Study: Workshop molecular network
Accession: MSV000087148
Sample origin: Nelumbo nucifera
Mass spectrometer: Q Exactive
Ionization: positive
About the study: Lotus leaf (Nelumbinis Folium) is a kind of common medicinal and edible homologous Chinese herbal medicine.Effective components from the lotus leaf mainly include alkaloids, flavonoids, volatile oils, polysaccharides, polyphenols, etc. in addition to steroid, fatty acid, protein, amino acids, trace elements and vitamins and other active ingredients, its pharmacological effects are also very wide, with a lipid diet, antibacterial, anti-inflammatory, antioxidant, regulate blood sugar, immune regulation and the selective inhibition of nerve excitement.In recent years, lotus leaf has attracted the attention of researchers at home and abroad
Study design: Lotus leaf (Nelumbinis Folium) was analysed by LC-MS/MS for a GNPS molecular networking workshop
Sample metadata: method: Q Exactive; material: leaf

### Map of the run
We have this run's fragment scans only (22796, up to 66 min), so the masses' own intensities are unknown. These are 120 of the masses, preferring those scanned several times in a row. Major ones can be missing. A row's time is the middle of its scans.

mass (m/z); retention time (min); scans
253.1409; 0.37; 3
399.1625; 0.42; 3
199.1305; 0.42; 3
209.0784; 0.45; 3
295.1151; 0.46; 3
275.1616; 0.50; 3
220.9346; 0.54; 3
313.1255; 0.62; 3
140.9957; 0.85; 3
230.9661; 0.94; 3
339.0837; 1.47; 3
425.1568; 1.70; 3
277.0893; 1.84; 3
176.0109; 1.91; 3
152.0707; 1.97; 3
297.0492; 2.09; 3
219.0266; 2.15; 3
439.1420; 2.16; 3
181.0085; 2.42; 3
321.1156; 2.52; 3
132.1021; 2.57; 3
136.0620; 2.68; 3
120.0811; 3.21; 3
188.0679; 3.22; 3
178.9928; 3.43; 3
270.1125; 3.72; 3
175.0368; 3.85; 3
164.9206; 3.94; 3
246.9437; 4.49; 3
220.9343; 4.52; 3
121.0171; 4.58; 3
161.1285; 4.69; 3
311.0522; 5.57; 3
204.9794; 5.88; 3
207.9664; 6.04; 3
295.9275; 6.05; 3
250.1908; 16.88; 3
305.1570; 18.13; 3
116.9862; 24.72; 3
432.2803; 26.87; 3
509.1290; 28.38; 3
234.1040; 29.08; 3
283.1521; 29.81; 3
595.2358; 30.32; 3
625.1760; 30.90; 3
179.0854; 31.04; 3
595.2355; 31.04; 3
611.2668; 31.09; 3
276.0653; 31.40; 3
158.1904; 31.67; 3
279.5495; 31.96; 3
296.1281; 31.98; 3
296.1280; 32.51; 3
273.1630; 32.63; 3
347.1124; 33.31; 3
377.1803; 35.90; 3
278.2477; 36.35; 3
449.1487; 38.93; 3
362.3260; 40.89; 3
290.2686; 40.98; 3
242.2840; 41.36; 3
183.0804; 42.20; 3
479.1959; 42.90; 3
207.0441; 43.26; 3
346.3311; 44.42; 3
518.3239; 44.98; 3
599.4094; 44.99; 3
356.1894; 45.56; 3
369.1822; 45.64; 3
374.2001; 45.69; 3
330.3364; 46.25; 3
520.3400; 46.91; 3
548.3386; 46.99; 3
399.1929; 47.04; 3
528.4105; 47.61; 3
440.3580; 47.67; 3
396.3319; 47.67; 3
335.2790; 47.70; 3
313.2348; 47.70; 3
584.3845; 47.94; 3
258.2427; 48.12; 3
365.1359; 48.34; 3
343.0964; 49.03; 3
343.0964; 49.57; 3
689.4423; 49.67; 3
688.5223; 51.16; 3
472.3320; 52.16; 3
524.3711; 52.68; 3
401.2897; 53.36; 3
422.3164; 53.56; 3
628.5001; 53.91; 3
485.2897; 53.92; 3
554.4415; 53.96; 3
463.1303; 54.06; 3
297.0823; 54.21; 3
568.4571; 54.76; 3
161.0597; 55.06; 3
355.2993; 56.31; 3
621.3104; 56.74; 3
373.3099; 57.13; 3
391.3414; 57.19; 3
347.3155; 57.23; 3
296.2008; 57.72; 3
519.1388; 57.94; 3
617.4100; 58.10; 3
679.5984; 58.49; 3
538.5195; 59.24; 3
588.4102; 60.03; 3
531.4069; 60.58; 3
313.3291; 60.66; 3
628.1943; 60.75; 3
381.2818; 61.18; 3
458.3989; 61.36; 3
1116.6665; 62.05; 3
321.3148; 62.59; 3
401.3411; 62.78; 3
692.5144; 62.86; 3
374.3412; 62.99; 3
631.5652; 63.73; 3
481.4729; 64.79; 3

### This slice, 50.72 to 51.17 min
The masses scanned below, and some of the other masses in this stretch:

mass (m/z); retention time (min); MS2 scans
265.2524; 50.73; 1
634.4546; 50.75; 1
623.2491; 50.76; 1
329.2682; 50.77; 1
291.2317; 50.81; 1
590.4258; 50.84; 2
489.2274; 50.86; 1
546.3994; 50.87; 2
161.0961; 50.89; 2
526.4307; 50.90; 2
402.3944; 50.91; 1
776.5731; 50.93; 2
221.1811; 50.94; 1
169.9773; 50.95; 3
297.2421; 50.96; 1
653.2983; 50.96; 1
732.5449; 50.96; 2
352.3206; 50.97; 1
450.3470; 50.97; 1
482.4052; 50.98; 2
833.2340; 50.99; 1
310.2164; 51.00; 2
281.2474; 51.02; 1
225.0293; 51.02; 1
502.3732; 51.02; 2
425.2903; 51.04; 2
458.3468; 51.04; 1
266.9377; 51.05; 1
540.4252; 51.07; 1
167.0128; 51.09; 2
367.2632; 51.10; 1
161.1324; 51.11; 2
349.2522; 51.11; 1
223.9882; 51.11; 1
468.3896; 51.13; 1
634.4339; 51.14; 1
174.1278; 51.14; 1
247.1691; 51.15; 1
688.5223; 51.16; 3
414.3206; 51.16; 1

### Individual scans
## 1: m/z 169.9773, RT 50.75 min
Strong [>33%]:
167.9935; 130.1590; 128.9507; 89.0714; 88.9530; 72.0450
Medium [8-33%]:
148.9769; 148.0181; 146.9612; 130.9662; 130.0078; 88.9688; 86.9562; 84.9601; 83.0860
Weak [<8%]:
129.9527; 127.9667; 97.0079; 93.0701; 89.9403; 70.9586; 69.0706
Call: Likely inorganic or metal-containing ion.

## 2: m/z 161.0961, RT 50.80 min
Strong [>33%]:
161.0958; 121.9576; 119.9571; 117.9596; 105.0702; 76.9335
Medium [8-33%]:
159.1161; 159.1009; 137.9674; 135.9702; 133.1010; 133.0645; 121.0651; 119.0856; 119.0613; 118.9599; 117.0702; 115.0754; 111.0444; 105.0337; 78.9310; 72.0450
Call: Ion formula probably C11H13O+. The call may need more than this one scan. Some main peaks are unassigned, so the spectrum may be mixed.

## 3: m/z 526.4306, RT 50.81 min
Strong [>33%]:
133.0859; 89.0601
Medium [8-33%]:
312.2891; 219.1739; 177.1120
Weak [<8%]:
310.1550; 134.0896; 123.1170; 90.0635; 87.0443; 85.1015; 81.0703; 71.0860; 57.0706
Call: Ion formula probably C27H60NO8+.
Ranked candidates for C27H56O8 [M+NH4]+:
  CCCCCCCCCCCCCOCCOCCOCCOCCOCCOCCOCCO 0.44
  CC(C)CCCCCCCCCCOCCOCCOCCOCCOCCOCCOCCO 0.03
  not listed 0.53
Assigned peaks:
  m/z 219.1739 C15H23O+
  m/z 87.0443 C4H7O2+
  m/z 81.0703 C6H9+
  m/z 57.0706 C4H9+

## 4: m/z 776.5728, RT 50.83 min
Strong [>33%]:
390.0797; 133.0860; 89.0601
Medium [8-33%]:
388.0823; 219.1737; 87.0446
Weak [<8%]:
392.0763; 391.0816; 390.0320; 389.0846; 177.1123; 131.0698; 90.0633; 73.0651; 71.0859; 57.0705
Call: Likely formula C38H78O14 ([M+NH4]+, ion C38H82NO14+).
Ranked candidates for C38H78O14 [M+NH4]+:
  CCCCCCCCCCCCOCCOCCOCCOCCOCCOCCOCCOCCOCCOCCOCCOCCOCCO 0.29
  not listed 0.71
Assigned peaks:
  m/z 219.1737 C15H23O+
  m/z 177.1123 C8H17O4+
  m/z 133.0860 C6H13O3+
  m/z 89.0601 C4H9O2+
  m/z 87.0446 C4H7O2+
  m/z 73.0651 C4H9O+
  m/z 71.0859 C5H11+

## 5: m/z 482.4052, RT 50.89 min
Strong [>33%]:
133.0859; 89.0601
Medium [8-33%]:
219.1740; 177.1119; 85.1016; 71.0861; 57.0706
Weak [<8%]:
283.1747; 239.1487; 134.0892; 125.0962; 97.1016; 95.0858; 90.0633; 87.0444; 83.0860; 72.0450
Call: Likely formula C25H52O7 ([M+NH4]+, ion C25H56NO7+). Likely class: Organooxygen compounds.
Assigned peaks:
  m/z 239.1487 C10H23O6+
  m/z 219.1740 C15H23O+
  m/z 125.0962 C8H13O+
  m/z 97.1016 C7H13+
  m/z 85.1016 C6H13+
  m/z 71.0861 C5H11+
  m/z 57.0706 C4H9+

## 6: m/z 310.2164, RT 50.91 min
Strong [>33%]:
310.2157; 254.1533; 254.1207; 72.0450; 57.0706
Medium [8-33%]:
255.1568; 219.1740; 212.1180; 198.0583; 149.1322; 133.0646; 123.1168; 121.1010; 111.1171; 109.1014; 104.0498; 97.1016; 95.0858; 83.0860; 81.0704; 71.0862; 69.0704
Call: Ion formula C21H28NO+; adduct and structure open.
Assigned peaks:
  m/z 310.2157 C21H28NO+ (precursor)
  m/z 254.1533 C17H20NO+ loss of C4H8
  m/z 219.1740 C15H23O+ loss of C6H5N
  m/z 149.1322 C11H17+
  m/z 133.0646 C9H9O+
  m/z 123.1168 C9H15+
  m/z 121.1010 C9H13+
  m/z 111.1171 C8H15+
  m/z 109.1014 C8H13+
  m/z 104.0498 C7H6N+
  m/z 97.1016 C7H13+
  m/z 95.0858 C7H11+
  m/z 83.0860 C6H11+
  m/z 81.0704 C6H9+
  m/z 72.0450 C3H6NO+
  m/z 71.0862 C5H11+
  m/z 69.0704 C5H9+
  m/z 57.0706 C4H9+

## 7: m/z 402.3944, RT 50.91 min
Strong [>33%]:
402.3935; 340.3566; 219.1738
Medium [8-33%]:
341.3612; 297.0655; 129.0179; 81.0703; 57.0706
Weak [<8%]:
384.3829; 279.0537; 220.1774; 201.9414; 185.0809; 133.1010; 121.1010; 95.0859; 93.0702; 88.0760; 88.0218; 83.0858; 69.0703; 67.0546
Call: Ion formula probably C24H52NO3+.

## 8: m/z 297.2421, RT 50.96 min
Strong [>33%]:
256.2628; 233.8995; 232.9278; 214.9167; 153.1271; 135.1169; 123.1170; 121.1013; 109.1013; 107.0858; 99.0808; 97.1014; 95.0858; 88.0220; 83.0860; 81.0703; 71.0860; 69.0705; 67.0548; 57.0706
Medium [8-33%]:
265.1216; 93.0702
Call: Ion formula C18H33O3+; adduct and structure open.
Assigned peaks:
  m/z 153.1271 C10H17O+
  m/z 135.1169 C10H15+
  m/z 123.1170 C9H15+
  m/z 121.1013 C9H13+
  m/z 109.1013 C8H13+
  m/z 107.0858 C8H11+
  m/z 99.0808 C6H11O+
  m/z 97.1014 C7H13+
  m/z 95.0858 C7H11+
  m/z 93.0702 C7H9+
  m/z 83.0860 C6H11+
  m/z 81.0703 C6H9+
  m/z 71.0860 C5H11+
  m/z 69.0705 C5H9+
  m/z 67.0548 C5H7+
  m/z 57.0706 C4H9+

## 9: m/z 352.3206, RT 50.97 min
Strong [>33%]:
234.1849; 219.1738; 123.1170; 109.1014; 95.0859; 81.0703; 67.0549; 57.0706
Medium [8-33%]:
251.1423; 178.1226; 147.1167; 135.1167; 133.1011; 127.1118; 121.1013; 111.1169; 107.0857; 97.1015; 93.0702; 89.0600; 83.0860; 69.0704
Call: Likely formula C22H38O2 ([M+NH4]+, ion C22H42NO2+).
Assigned peaks:
  m/z 178.1226 C11H16NO+
  m/z 147.1167 C11H15+
  m/z 135.1167 C10H15+
  m/z 133.1011 C10H13+
  m/z 127.1118 C8H15O+
  m/z 123.1170 C9H15+
  m/z 121.1013 C9H13+
  m/z 111.1169 C8H15+
  m/z 109.1014 C8H13+
  m/z 107.0857 C8H11+
  m/z 97.1015 C7H13+
  m/z 95.0859 C7H11+
  m/z 93.0702 C7H9+
  m/z 83.0860 C6H11+
  m/z 81.0703 C6H9+
  m/z 69.0704 C5H9+
  m/z 67.0549 C5H7+
  m/z 57.0706 C4H9+

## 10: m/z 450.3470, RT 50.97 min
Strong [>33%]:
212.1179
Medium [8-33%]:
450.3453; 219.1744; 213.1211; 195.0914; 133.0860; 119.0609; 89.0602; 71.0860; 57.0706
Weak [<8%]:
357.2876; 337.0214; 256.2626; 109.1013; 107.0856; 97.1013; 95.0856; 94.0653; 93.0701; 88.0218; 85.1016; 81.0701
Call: Likely formula C29H43N3O ([M+H]+, ion C29H44N3O+).
Ranked candidates for C29H43N3O [M+H]+:
  CCCCCCCCCCCCCCCC(=O)NC(=Nc1ccccc1)Nc1ccccc1 (in silico) 0.22
  not listed 0.78
Assigned peaks:
  m/z 450.3453 C29H44N3O+ (precursor)
  m/z 219.1744 C15H23O+
  m/z 212.1179 C13H14N3+
  m/z 195.0914 C13H11N2+
  m/z 119.0609 C7H7N2+
  m/z 109.1013 C8H13+
  m/z 95.0856 C7H11+
  m/z 94.0653 C6H8N+
  m/z 85.1016 C6H13+
  m/z 81.0701 C6H9+
  m/z 71.0860 C5H11+
  m/z 57.0706 C4H9+

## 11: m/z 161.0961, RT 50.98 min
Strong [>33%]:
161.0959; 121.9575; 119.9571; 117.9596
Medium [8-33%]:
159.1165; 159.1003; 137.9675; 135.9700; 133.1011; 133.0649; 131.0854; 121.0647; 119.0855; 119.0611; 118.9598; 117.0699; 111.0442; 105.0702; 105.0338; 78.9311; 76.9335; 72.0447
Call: Ion formula probably C11H13O+. The call may need more than this one scan. Some main peaks are unassigned, so the spectrum may be mixed.

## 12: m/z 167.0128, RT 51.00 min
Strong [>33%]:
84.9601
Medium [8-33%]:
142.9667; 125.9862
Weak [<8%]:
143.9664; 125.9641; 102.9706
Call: Likely inorganic or metal-containing ion.

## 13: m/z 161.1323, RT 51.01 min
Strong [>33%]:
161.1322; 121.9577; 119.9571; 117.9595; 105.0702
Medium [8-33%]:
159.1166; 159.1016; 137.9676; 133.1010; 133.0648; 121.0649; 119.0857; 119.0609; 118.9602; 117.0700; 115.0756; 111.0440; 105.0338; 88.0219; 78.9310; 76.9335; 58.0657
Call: Ion formula C12H17+; adduct and structure open. Possibly formed in the source. Some main peaks are unassigned, so the spectrum may be mixed.

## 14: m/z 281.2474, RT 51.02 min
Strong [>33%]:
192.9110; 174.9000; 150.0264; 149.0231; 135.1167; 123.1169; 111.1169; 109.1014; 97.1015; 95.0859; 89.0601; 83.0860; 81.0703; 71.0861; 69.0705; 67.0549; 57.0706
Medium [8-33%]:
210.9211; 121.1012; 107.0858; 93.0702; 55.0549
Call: Ion formula C18H33O2+; adduct and structure open.
Assigned peaks:
  m/z 135.1167 C10H15+
  m/z 123.1169 C9H15+
  m/z 121.1012 C9H13+
  m/z 111.1169 C8H15+
  m/z 109.1014 C8H13+
  m/z 107.0858 C8H11+
  m/z 97.1015 C7H13+
  m/z 95.0859 C7H11+
  m/z 93.0702 C7H9+
  m/z 83.0860 C6H11+
  m/z 81.0703 C6H9+
  m/z 71.0861 C5H11+
  m/z 69.0705 C5H9+
  m/z 67.0549 C5H7+
  m/z 57.0706 C4H9+
  m/z 55.0549 C4H7+

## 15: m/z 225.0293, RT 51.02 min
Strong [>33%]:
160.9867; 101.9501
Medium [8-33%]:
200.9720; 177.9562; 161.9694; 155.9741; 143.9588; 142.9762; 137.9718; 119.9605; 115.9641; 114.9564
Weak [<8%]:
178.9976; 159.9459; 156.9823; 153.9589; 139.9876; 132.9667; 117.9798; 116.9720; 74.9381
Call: Likely inorganic or metal-containing ion.

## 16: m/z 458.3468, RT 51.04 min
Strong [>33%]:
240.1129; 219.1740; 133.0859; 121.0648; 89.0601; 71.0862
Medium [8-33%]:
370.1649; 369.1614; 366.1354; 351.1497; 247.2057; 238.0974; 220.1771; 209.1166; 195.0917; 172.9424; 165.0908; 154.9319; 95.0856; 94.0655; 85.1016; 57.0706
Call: Ion formula probably C25H48NO6+.
Ranked candidates for C25H44O6 [M+NH4]+:
  CCCCCCCCCc1ccc(OCCOCCOCCOCCOCCO)cc1 0.19
  not listed 0.81
Assigned peaks:
  m/z 247.2057 C17H27O+
  m/z 219.1740 C15H23O+
  m/z 209.1166 C12H17O3+
  m/z 165.0908 C10H13O2+
  m/z 121.0648 C8H9O+
  m/z 95.0856 C7H11+
  m/z 85.1016 C6H13+
  m/z 71.0862 C5H11+
  m/z 57.0706 C4H9+

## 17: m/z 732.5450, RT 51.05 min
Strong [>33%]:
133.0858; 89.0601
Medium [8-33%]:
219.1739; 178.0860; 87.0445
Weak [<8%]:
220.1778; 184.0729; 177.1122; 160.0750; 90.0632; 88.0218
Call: Ion formula C36H78NO13+; adduct and structure open. Likely class: Organooxygen compounds.
Assigned peaks:
  m/z 219.1739 C15H23O+
  m/z 178.0860 C10H12NO2+
  m/z 177.1122 C8H17O4+
  m/z 133.0858 C6H13O3+
  m/z 89.0601 C4H9O2+
  m/z 87.0445 C4H7O2+

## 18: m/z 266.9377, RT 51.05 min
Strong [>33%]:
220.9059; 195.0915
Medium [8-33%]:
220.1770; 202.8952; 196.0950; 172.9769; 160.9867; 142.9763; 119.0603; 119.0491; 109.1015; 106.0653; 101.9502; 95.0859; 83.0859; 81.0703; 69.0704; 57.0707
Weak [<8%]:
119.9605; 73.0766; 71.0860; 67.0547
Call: Formula: undetermined. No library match.

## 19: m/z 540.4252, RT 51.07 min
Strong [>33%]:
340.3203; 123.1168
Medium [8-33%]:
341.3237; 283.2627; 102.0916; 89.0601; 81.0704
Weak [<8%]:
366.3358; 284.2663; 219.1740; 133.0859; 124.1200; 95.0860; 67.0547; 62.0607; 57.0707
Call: Likely formula C31H57NO6 ([M+H]+, ion C31H58NO6+). Likely class: Fatty Acyls.
Ranked candidates for C31H57NO6 [M+H]+:
  CCCCCCCCCCCCCCCC(=O)OCCN1C(C)(C)CC(OC(=O)CCC(=O)O)CC1(C)C (in silico) 0.23
  not listed 0.77
Assigned peaks:
  m/z 340.3203 C21H42NO2+
  m/z 283.2627 C18H35O2+
  m/z 219.1740 C15H23O+
  m/z 123.1168 C9H15+
  m/z 102.0916 C5H12NO+
  m/z 95.0860 C7H11+
  m/z 81.0704 C6H9+

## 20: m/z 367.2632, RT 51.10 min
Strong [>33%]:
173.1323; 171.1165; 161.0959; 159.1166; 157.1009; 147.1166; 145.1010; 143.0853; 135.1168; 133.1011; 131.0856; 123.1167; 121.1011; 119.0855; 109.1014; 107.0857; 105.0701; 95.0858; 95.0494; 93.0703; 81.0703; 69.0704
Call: Ion formula C25H35O2+; adduct and structure open. Likely class: Prenol lipids.
Ranked candidates:
  CC(C=O)=CC=CC=C(C)C=CC=C(C)C=CC1C(C)=CC(O)CC1(C)C as [M+H]+ 0.19
  CC(C=O)=CC=CC=C(C)C=CC=C(C)C=CC1(O)C(C)(C)CCCC1(C)O as [M+H-H2O]+ 0.08
  not listed 0.73
Assigned peaks:
  m/z 173.1323 C13H17+
  m/z 171.1165 C13H15+
  m/z 161.0959 C11H13O+
  m/z 159.1166 C12H15+
  m/z 157.1009 C12H13+
  m/z 147.1166 C11H15+
  m/z 145.1010 C11H13+
  m/z 143.0853 C11H11+
  m/z 135.1168 C10H15+
  m/z 133.1011 C10H13+
  m/z 131.0856 C10H11+
  m/z 123.1167 C9H15+
  m/z 121.1011 C9H13+
  m/z 119.0855 C9H11+
  m/z 109.1014 C8H13+
  m/z 107.0857 C8H11+
  m/z 105.0701 C8H9+
  m/z 95.0858 C7H11+
  m/z 95.0494 C6H7O+
  m/z 93.0703 C7H9+
  m/z 81.0703 C6H9+
  m/z 69.0704 C5H9+

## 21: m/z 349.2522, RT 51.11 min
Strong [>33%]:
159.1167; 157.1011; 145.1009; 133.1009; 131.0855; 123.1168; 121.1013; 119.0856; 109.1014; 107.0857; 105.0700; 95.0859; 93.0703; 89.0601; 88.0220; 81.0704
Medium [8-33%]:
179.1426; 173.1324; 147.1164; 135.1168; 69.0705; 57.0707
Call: Ion formula C25H33O+; adduct and structure open.
Ranked candidates:
  CC(C=O)=CC=CC=C(C)C=CC=C(C)C=CC1C(C)=CC(O)CC1(C)C as [M+H-H2O]+ 0.09
  CC(C=O)=CC=CC=C(C)C=CC=C(C)C=CC1C(C)=CC=CC1(C)C as [M+H]+ (in silico) 0.04
  CC(C)=CC=CC(C)=CC=CC(C)=CC=CC=C(C)C=CC=C(C)C=O as [M+H]+ (in silico) 0.03
  not listed 0.84
Assigned peaks:
  m/z 179.1426 C12H19O+
  m/z 173.1324 C13H17+
  m/z 159.1167 C12H15+
  m/z 157.1011 C12H13+
  m/z 147.1164 C11H15+
  m/z 145.1009 C11H13+
  m/z 135.1168 C10H15+
  m/z 133.1009 C10H13+
  m/z 131.0855 C10H11+
  m/z 123.1168 C9H15+
  m/z 121.1013 C9H13+
  m/z 119.0856 C9H11+
  m/z 109.1014 C8H13+
  m/z 107.0857 C8H11+
  m/z 105.0700 C8H9+
  m/z 95.0859 C7H11+
  m/z 93.0703 C7H9+
  m/z 81.0704 C6H9+
  m/z 69.0705 C5H9+
  m/z 57.0707 C4H9+

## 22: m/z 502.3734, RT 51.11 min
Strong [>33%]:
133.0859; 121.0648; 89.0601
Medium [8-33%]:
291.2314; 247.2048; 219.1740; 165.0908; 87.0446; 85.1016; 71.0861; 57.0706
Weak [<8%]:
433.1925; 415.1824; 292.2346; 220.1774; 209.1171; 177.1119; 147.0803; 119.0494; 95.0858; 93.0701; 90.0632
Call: Likely formula C27H48O7 ([M+NH4]+, ion C27H52NO7+). Likely class: Benzene and substituted derivatives.
Ranked candidates for C27H48O7 [M+NH4]+:
  CCCCCCC(C)(C)c1ccc(OCCOCCOCCOCCOCCOCCO)cc1 0.21
  CCCCCCCCCc1ccc(OCCOCCOCCOCCOCCOCCO)cc1 0.14
  not listed 0.65
Assigned peaks:
  m/z 219.1740 C15H23O+
  m/z 209.1171 C12H17O3+
  m/z 165.0908 C10H13O2+
  m/z 147.0803 C10H11O+
  m/z 121.0648 C8H9O+
  m/z 119.0494 C8H7O+
  m/z 95.0858 C7H11+
  m/z 93.0701 C7H9+
  m/z 87.0446 C4H7O2+
  m/z 85.1016 C6H13+
  m/z 71.0861 C5H11+
  m/z 57.0706 C4H9+

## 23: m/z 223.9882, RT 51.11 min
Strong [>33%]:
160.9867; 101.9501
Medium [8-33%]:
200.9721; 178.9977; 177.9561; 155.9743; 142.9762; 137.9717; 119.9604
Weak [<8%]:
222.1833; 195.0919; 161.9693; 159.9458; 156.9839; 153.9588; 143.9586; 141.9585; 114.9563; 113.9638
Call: Likely inorganic or metal-containing ion.

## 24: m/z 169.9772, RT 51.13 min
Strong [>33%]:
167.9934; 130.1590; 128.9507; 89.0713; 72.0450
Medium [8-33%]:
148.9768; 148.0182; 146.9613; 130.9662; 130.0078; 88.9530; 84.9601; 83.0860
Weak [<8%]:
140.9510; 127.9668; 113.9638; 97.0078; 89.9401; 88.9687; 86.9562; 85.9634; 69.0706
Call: Likely inorganic or metal-containing ion.

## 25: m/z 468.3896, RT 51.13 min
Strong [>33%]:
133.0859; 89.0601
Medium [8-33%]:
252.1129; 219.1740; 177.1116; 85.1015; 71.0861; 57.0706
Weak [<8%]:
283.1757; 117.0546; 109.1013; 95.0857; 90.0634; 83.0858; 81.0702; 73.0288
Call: Likely formula C24H50O7 ([M+NH4]+, ion C24H54NO7+). Likely class: Organooxygen compounds.
Ranked candidates for C24H50O7 [M+NH4]+:
  Hexaethylene glycol monododecyl ether, CCCCCCCCCCCCOCCOCCOCCOCCOCCOCCO 0.31
  not listed 0.69
Assigned peaks:
  m/z 283.1757 C12H27O7+
  m/z 219.1740 C15H23O+
  m/z 117.0546 C5H9O3+
  m/z 109.1013 C8H13+
  m/z 95.0857 C7H11+
  m/z 85.1015 C6H13+
  m/z 73.0288 C3H5O2+
  m/z 71.0861 C5H11+
  m/z 57.0706 C4H9+

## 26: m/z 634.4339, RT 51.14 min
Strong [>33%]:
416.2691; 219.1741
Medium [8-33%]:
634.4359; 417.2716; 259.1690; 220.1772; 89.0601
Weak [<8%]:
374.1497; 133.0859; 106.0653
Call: Small ions: 133.0859 C6H13O3+, 89.0601 C4H9O2+. Formula: undetermined. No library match.

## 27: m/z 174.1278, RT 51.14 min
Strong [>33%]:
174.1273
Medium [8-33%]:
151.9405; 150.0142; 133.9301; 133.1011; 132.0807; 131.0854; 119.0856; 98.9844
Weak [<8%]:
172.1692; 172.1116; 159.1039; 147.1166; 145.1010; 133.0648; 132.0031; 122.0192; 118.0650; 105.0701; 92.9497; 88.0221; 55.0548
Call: Ion formula C12H16N+; adduct and structure open.

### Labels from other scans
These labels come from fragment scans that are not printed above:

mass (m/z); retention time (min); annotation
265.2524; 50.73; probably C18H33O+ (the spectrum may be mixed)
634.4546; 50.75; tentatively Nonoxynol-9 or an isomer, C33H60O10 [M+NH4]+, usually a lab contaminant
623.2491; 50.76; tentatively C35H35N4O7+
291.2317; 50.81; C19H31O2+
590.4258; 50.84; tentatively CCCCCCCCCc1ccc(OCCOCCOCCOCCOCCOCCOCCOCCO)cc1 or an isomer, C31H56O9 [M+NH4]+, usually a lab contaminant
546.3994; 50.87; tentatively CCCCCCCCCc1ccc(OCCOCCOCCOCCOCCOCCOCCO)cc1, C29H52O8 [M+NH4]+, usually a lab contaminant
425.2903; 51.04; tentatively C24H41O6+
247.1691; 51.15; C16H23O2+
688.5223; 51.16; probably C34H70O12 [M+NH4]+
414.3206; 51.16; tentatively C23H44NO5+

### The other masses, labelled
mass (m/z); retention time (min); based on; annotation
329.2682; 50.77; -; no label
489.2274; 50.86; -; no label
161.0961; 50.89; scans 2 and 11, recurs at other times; tentatively C11H13O+ (the spectrum may be mixed) (perhaps background, or a peak's tail)
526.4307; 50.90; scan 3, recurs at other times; tentatively C27H60NO8+ (perhaps background, or a peak's tail)
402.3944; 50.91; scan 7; tentatively C24H52NO3+
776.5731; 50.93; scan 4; probably C38H78O14 [M+NH4]+
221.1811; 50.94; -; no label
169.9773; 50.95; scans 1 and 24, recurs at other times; probably an inorganic or metal-containing ion (perhaps background, or a peak's tail)
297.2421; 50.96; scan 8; C18H33O3+
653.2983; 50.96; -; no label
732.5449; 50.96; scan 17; C36H78NO13+
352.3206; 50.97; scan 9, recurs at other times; probably C22H38O2 [M+NH4]+ (perhaps background, or a peak's tail)
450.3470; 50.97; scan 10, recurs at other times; probably C29H43N3O [M+H]+ (perhaps background, or a peak's tail)
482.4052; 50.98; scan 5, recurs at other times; probably C25H52O7 [M+NH4]+ (perhaps background, or a peak's tail)
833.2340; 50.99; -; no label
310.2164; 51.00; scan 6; C21H28NO+
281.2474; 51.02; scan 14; C18H33O2+
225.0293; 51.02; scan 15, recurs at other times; probably an inorganic or metal-containing ion (perhaps background, or a peak's tail)
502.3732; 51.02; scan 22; probably C27H48O7 [M+NH4]+
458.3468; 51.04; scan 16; tentatively C25H48NO6+
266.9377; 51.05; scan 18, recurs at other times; no label (perhaps background, or a peak's tail)
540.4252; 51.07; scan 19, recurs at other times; probably C31H57NO6 [M+H]+ (perhaps background, or a peak's tail)
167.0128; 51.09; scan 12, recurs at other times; probably an inorganic or metal-containing ion (perhaps background, or a peak's tail)
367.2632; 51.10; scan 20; C25H35O2+
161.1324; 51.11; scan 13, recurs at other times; probably C12H17+ (the spectrum may be mixed) (perhaps background, or a peak's tail)
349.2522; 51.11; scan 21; C25H33O+
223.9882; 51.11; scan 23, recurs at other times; probably an inorganic or metal-containing ion (perhaps background, or a peak's tail)
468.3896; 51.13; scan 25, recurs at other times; probably C24H50O7 [M+NH4]+ (perhaps background, or a peak's tail)
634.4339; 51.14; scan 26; no label
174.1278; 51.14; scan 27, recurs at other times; probably C12H16N+ (perhaps background, or a peak's tail)